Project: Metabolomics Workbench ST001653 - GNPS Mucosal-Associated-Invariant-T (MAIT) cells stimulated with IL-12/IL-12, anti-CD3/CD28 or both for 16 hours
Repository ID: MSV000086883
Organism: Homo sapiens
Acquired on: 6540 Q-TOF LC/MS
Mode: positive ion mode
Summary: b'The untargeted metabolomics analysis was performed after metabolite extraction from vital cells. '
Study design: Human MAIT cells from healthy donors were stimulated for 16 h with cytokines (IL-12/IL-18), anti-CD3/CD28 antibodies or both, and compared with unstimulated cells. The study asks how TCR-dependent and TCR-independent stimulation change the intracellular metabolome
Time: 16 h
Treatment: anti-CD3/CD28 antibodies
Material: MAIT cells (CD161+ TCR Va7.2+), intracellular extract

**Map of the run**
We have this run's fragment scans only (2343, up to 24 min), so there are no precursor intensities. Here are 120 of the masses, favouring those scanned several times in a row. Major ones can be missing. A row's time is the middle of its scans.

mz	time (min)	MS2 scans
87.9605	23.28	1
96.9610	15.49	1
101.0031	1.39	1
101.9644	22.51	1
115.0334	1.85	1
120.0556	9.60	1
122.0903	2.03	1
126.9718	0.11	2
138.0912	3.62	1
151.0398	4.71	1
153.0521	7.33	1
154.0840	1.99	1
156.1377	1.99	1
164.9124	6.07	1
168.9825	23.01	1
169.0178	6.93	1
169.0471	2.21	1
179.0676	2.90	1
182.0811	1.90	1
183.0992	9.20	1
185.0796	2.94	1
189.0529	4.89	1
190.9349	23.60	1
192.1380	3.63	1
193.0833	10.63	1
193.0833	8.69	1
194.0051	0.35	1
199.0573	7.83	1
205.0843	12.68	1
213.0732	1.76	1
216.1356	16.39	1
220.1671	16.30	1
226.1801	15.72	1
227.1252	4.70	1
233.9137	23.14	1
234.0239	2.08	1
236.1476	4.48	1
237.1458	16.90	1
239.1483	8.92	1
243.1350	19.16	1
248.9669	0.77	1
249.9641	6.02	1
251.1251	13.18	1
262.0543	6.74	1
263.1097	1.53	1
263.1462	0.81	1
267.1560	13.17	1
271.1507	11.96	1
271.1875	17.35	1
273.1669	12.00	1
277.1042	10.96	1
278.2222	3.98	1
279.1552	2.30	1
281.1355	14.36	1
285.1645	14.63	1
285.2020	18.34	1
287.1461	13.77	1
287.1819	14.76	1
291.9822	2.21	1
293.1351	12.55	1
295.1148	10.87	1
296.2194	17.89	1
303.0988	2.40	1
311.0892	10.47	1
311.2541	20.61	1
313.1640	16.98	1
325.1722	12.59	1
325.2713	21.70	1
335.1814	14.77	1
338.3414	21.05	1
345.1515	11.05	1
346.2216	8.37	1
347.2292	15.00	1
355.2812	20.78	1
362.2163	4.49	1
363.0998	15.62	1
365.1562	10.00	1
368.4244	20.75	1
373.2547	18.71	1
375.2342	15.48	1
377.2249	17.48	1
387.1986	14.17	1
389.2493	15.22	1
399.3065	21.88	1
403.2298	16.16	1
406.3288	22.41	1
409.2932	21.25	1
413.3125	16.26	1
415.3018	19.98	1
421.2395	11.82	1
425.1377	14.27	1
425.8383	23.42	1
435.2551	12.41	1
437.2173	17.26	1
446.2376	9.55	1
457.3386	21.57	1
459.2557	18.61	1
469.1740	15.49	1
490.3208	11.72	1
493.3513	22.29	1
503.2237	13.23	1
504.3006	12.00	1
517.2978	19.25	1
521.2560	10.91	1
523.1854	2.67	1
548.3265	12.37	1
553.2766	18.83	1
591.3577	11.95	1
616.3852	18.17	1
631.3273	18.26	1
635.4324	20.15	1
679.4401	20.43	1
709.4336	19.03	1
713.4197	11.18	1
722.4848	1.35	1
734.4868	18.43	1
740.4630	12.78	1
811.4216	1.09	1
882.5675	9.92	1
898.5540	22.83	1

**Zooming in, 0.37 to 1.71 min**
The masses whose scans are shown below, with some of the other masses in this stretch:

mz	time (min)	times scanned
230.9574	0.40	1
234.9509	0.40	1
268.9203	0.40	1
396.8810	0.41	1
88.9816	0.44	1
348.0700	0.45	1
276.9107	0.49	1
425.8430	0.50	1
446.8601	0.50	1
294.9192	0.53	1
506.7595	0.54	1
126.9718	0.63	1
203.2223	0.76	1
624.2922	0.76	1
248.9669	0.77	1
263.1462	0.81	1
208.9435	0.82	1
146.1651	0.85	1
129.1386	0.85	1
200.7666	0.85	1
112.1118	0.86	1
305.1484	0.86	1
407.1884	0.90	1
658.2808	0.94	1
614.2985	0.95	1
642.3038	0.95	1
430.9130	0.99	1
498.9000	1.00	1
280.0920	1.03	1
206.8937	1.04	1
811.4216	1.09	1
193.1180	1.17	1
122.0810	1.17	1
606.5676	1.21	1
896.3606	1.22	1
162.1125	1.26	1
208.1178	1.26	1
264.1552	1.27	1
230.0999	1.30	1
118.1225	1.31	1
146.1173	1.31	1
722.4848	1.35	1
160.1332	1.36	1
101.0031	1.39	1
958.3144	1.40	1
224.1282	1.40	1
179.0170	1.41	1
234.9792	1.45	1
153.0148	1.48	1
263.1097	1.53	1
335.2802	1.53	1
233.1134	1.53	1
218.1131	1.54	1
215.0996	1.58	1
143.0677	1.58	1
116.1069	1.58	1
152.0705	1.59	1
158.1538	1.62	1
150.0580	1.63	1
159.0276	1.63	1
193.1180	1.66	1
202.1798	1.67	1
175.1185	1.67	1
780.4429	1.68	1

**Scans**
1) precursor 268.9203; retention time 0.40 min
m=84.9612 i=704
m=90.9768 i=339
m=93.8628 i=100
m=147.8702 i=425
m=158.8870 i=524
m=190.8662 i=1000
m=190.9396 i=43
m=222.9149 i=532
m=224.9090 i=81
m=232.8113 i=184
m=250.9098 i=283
Likely inorganic or metal-containing ion.

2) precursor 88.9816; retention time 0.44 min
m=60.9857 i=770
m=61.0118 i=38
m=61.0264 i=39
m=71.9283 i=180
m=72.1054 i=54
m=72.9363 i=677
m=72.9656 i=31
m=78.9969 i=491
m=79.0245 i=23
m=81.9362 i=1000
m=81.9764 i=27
Likely inorganic or metal-containing ion. A better scan would help confirm this.

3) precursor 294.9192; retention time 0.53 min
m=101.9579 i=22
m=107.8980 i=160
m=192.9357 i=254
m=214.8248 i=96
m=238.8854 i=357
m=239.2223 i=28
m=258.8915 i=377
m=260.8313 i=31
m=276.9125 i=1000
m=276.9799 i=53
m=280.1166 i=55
Likely inorganic or metal-containing ion.

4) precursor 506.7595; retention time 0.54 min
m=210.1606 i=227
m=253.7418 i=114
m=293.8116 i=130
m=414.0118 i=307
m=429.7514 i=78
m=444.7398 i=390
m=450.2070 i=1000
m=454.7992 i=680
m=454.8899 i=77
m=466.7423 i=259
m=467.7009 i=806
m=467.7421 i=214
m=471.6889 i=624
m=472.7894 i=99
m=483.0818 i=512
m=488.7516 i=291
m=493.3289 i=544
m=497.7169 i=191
Likely inorganic or metal-containing ion.

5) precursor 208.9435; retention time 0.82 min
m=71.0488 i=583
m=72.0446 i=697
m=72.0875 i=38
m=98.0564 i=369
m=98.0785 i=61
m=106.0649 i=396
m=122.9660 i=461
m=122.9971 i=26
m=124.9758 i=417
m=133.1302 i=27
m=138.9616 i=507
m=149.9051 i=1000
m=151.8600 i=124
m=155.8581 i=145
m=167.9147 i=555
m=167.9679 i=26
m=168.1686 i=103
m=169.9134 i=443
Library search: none. Formula: undetermined.

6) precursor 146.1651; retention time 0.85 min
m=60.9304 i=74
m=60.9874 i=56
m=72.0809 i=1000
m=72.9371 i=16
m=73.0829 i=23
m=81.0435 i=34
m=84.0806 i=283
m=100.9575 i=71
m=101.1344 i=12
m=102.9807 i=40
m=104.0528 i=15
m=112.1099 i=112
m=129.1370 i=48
Likely spermidine, NCCCCNCCCN (C7H19N3, [M+H]+). Class: Organonitrogen compounds. A better scan would help confirm this.
Structure candidates for C7H19N3 [M+H]+, most likely first: spermidine, NCCCCNCCCN 0.88; not listed 0.12

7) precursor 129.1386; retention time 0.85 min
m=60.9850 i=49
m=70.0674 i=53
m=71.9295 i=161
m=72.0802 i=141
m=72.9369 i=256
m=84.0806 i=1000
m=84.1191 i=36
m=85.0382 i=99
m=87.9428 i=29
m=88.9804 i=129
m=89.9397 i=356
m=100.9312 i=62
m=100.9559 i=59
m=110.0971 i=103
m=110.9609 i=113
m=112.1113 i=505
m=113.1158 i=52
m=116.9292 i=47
Appears at about the same time as scan 6, and together they fit one molecule, C7H19N3, as [M+H]+ there and [M+H-NH3]+ here. The ion is then C7H17N2+.
Structure candidates for C7H16N2 [M+H]+, most likely first: 3-pyrrolidin-1-ylpropan-1-amine, NCCCN1CCCC1 0.51; not listed 0.49

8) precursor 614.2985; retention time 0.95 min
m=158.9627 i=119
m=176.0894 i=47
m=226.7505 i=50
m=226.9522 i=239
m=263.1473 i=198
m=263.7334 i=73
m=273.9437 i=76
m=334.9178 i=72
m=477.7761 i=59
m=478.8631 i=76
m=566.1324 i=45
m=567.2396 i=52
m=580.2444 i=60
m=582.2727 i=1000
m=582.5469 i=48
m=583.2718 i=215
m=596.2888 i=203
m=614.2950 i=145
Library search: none. Formula: undetermined. Precursor loses H2O to 596.2888, CH4O to 582.2727.

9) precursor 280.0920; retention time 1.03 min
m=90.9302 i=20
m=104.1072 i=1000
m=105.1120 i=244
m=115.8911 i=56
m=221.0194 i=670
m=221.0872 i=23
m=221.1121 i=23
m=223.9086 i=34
C8H20NO6P, seen as [M+Na]+; assigned to Glycero-3-phosphocholine, C[N+](C)(C)CCOP(=O)([O-])OCC(O)CO. Class: Glycerophospholipids. A better scan would help confirm this.
Structure candidates for C8H20NO6P [M+Na]+, most likely first: Glycero-3-phosphocholine, C[N+](C)(C)CCOP(=O)([O-])OCC(O)CO 0.91; not listed 0.09

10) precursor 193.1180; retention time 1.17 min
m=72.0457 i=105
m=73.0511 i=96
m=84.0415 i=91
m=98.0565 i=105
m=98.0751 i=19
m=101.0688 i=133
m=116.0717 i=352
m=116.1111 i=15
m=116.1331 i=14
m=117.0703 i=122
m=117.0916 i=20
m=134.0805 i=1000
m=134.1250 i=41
Likely formula C7H16N2O4 ([M+H]+, ion C7H17N2O4+). Class: Carboxylic acids and derivatives. A better scan would help confirm this.
Structure candidates for C7H16N2O4 [M+H]+, most likely first: NC(=O)CCNC(CO)(CO)CO 0.44; not listed 0.56

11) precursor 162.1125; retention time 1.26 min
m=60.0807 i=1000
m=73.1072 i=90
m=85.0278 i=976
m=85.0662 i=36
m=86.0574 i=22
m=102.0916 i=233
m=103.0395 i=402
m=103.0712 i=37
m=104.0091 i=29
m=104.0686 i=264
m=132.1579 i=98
The ion is C7H16NO3+. Class: Organonitrogen compounds.

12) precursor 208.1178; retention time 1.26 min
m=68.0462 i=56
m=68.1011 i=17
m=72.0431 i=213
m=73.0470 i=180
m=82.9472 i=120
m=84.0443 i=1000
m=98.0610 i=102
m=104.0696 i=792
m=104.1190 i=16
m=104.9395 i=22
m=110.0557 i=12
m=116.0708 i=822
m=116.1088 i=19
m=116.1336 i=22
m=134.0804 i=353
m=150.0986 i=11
Likely formula C8H17NO5 ([M+H]+, ion C8H18NO5+).
Structure candidates for C8H17NO5 [M+H]+, most likely first: COC(=O)CCNC(CO)(CO)CO 0.36; not listed 0.64

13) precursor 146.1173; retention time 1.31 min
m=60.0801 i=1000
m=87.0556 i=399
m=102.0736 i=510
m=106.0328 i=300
The ion is C7H16NO2+. Some main peaks are unassigned, so the spectrum may be mixed.

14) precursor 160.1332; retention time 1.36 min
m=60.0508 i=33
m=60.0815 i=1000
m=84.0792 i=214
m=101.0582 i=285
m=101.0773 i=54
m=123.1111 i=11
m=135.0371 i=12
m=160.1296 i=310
The ion is C8H18NO2+.

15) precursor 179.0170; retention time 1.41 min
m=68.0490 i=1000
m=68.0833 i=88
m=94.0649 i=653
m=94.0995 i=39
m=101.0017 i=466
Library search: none. Formula: undetermined.

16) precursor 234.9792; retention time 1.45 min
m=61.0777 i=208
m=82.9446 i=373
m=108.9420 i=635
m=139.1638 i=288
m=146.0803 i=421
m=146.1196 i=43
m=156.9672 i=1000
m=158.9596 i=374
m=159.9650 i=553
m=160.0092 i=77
Likely inorganic or metal-containing ion.

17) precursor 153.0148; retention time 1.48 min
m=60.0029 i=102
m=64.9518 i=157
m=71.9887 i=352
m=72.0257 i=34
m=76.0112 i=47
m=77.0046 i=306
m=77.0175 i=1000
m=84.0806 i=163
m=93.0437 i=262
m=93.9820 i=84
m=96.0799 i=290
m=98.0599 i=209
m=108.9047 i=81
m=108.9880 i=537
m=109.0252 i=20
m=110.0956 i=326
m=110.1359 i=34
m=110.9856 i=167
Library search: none. Formula: undetermined.

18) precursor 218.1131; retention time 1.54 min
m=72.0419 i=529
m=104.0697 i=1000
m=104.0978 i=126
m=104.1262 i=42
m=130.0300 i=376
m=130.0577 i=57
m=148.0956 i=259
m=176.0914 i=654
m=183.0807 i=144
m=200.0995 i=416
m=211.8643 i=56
Likely formula C8H15N3O4 ([M+H]+, ion C8H16N3O4+). Class: Carboxylic acids and derivatives.

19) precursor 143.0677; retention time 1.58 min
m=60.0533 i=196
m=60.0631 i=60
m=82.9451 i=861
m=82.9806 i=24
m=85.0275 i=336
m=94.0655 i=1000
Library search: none. Formula: undetermined. By mass alone: 85.0275 C4H5O2+.

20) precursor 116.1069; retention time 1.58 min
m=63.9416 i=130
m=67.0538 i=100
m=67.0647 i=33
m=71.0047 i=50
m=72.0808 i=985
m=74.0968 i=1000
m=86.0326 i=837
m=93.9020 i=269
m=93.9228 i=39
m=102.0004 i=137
Assigned product ions: 74.0968 C4H12N+, 72.0808 C4H10N+. The ion is C6H14NO+.

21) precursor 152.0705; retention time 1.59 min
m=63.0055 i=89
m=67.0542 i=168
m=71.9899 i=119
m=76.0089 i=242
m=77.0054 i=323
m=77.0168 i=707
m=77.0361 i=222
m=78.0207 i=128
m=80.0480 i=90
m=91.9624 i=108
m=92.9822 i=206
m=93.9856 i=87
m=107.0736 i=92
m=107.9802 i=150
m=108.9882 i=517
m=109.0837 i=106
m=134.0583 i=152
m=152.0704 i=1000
Likely formula C8H9NO2 ([M+H]+, ion C8H10NO2+). Some main peaks are unassigned, so the spectrum may be mixed.

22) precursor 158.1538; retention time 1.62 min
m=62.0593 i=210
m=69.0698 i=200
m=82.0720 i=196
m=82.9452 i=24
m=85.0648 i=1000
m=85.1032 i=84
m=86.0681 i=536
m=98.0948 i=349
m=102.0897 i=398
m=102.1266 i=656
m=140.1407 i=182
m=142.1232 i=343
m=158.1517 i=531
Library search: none. Formula: undetermined. By mass alone: 102.1266 C6H16N+, 85.0648 C5H9O+, 69.0698 C5H9+, 62.0593 C2H8NO+.

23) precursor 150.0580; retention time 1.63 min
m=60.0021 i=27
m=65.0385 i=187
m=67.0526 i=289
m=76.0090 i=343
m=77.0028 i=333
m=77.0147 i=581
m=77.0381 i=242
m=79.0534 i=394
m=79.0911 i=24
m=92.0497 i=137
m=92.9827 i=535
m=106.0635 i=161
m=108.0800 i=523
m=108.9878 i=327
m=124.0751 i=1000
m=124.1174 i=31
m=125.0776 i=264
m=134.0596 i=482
Tentative composition C5H12NO2S+. A better scan would help confirm this. Some main peaks are unassigned, so the spectrum may be mixed.

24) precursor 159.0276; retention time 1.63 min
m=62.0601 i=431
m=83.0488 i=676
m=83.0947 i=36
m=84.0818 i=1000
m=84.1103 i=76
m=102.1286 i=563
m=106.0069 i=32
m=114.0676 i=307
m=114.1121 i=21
Tentative composition C5H4N4NaO+. Some main peaks are unassigned, so the spectrum may be mixed.

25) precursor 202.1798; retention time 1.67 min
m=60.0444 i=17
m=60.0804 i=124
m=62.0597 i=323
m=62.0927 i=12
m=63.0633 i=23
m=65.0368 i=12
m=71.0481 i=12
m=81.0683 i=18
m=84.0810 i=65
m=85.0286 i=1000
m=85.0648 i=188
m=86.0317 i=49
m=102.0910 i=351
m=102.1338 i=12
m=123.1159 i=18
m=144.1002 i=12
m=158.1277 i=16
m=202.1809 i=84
Peaks explained: 102.0910 C5H12NO+, 85.0648 C5H9O+, 85.0286 C4H5O2+, 84.0810 C5H10N+, 62.0597 C2H8NO+, 60.0804 C3H10N+. Tentatively 4-Hydroxy-1-(2-hydroxyethyl)-2,2,6,6-tetramethylpiperidine, CC1(C)CC(O)CC(C)(C)N1CCO or a related isomer (C11H23NO2, [M+H]+).
Structure candidates for C11H23NO2 [M+H]+, most likely first: 4-Hydroxy-1-(2-hydroxyethyl)-2,2,6,6-tetramethylpiperidine, CC1(C)CC(O)CC(C)(C)N1CCO 0.37; 1-(2-hydroxyethyl)-2,2,5,5-tetramethylpiperidin-4-ol, CC1(C)CN(CCO)C(C)(C)CC1O 0.09; 1-hydroxy-2,2,6-trimethyl-6-propylpiperidin-4-ol, CCCC1(C)CC(O)CC(C)(C)N1O 0.04; 1-(2-hydroxyethyl)-2,2,5,6-tetramethylpiperidin-4-ol, CC1C(O)CC(C)(C)N(CCO)C1C 0.03; 1-(2-hydroxyethyl)-2,2,6,6-tetramethylpiperidin-3-ol, CC1(C)CCC(O)C(C)(C)N1CCO 0.03; not listed 0.44

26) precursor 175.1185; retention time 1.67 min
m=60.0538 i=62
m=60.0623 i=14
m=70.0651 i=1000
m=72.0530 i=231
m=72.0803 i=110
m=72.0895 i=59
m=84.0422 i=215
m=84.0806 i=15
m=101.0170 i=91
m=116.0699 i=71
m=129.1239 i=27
Likely Arginine, NC(N)=NCCCC(N)C(=O)O (C6H14N4O2, [M+H]+). Class: Carboxylic acids and derivatives.
Structure candidates for C6H14N4O2 [M+H]+, most likely first: Arginine, NC(N)=NCCCC(N)C(=O)O 0.71; not listed 0.29

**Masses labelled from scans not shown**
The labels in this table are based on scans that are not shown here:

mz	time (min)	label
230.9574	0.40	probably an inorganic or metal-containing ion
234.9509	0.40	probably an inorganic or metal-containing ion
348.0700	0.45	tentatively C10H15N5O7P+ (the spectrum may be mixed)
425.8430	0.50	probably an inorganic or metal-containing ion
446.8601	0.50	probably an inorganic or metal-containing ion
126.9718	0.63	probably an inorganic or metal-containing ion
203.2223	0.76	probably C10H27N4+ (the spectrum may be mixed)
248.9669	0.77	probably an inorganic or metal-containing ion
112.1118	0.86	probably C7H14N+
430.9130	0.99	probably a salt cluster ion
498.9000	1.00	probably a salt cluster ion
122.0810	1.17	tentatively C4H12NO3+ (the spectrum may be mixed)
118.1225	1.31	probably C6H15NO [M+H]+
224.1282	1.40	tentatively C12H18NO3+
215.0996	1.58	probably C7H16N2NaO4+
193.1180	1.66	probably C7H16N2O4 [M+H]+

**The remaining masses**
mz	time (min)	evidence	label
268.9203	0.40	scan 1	probably an inorganic or metal-containing ion
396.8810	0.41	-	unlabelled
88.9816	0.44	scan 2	probably an inorganic or metal-containing ion
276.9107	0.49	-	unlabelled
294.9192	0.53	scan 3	probably an inorganic or metal-containing ion
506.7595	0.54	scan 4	probably an inorganic or metal-containing ion
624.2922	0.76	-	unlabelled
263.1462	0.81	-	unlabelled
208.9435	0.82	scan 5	unlabelled
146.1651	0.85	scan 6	likely spermidine, C7H19N3 [M+H]+
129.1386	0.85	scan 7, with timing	probably [M+H-NH3]+ of the molecule that gives 146.1651 (likely spermidine)
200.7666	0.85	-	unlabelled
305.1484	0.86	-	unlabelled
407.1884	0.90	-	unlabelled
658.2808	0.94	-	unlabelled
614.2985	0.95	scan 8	unlabelled
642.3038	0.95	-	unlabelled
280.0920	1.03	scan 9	likely Glycero-3-phosphocholine, C8H20NO6P [M+Na]+
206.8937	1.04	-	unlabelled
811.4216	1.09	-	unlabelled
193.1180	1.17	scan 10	probably C7H16N2O4 [M+H]+
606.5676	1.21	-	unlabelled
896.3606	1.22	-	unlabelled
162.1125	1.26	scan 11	C7H16NO3+
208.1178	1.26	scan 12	probably C8H17NO5 [M+H]+
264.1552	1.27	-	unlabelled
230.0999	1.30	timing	probably [M+Na]+ of the molecule that gives 208.1178 (C8H17NO5)
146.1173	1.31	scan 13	probably C7H16NO2+ (the spectrum may be mixed)
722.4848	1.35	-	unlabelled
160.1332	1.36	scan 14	C8H18NO2+
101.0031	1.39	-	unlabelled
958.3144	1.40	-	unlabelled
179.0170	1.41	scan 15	unlabelled
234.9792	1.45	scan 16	probably an inorganic or metal-containing ion
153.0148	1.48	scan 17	unlabelled
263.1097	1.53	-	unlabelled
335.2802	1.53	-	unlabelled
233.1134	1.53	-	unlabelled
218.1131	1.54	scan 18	probably C8H15N3O4 [M+H]+
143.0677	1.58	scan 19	unlabelled
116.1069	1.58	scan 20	C6H14NO+
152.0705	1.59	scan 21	probably C8H9NO2 [M+H]+ (the spectrum may be mixed)
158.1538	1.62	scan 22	unlabelled
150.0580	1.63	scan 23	tentatively C5H12NO2S+ (the spectrum may be mixed)
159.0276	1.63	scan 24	tentatively C5H4N4NaO+ (the spectrum may be mixed)
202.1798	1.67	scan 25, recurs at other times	tentatively 4-Hydroxy-1-(2-hydroxyethyl)-2,2,6,6-tetramethylpiperidine or an isomer, C11H23NO2 [M+H]+, usually a lab contaminant (perhaps background, or a peak's tail)
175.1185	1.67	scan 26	likely Arginine, C6H14N4O2 [M+H]+
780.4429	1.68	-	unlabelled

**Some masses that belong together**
- At 0.85 min, 2 masses probably come from one molecule, likely spermidine (C7H19N3): 146.1651 [M+H]+ and 129.1386 [M+H-NH3]+.
- At 1.26 min, 2 masses probably come from one molecule, C8H17NO5: 208.1178 [M+H]+ and 230.0999 [M+Na]+.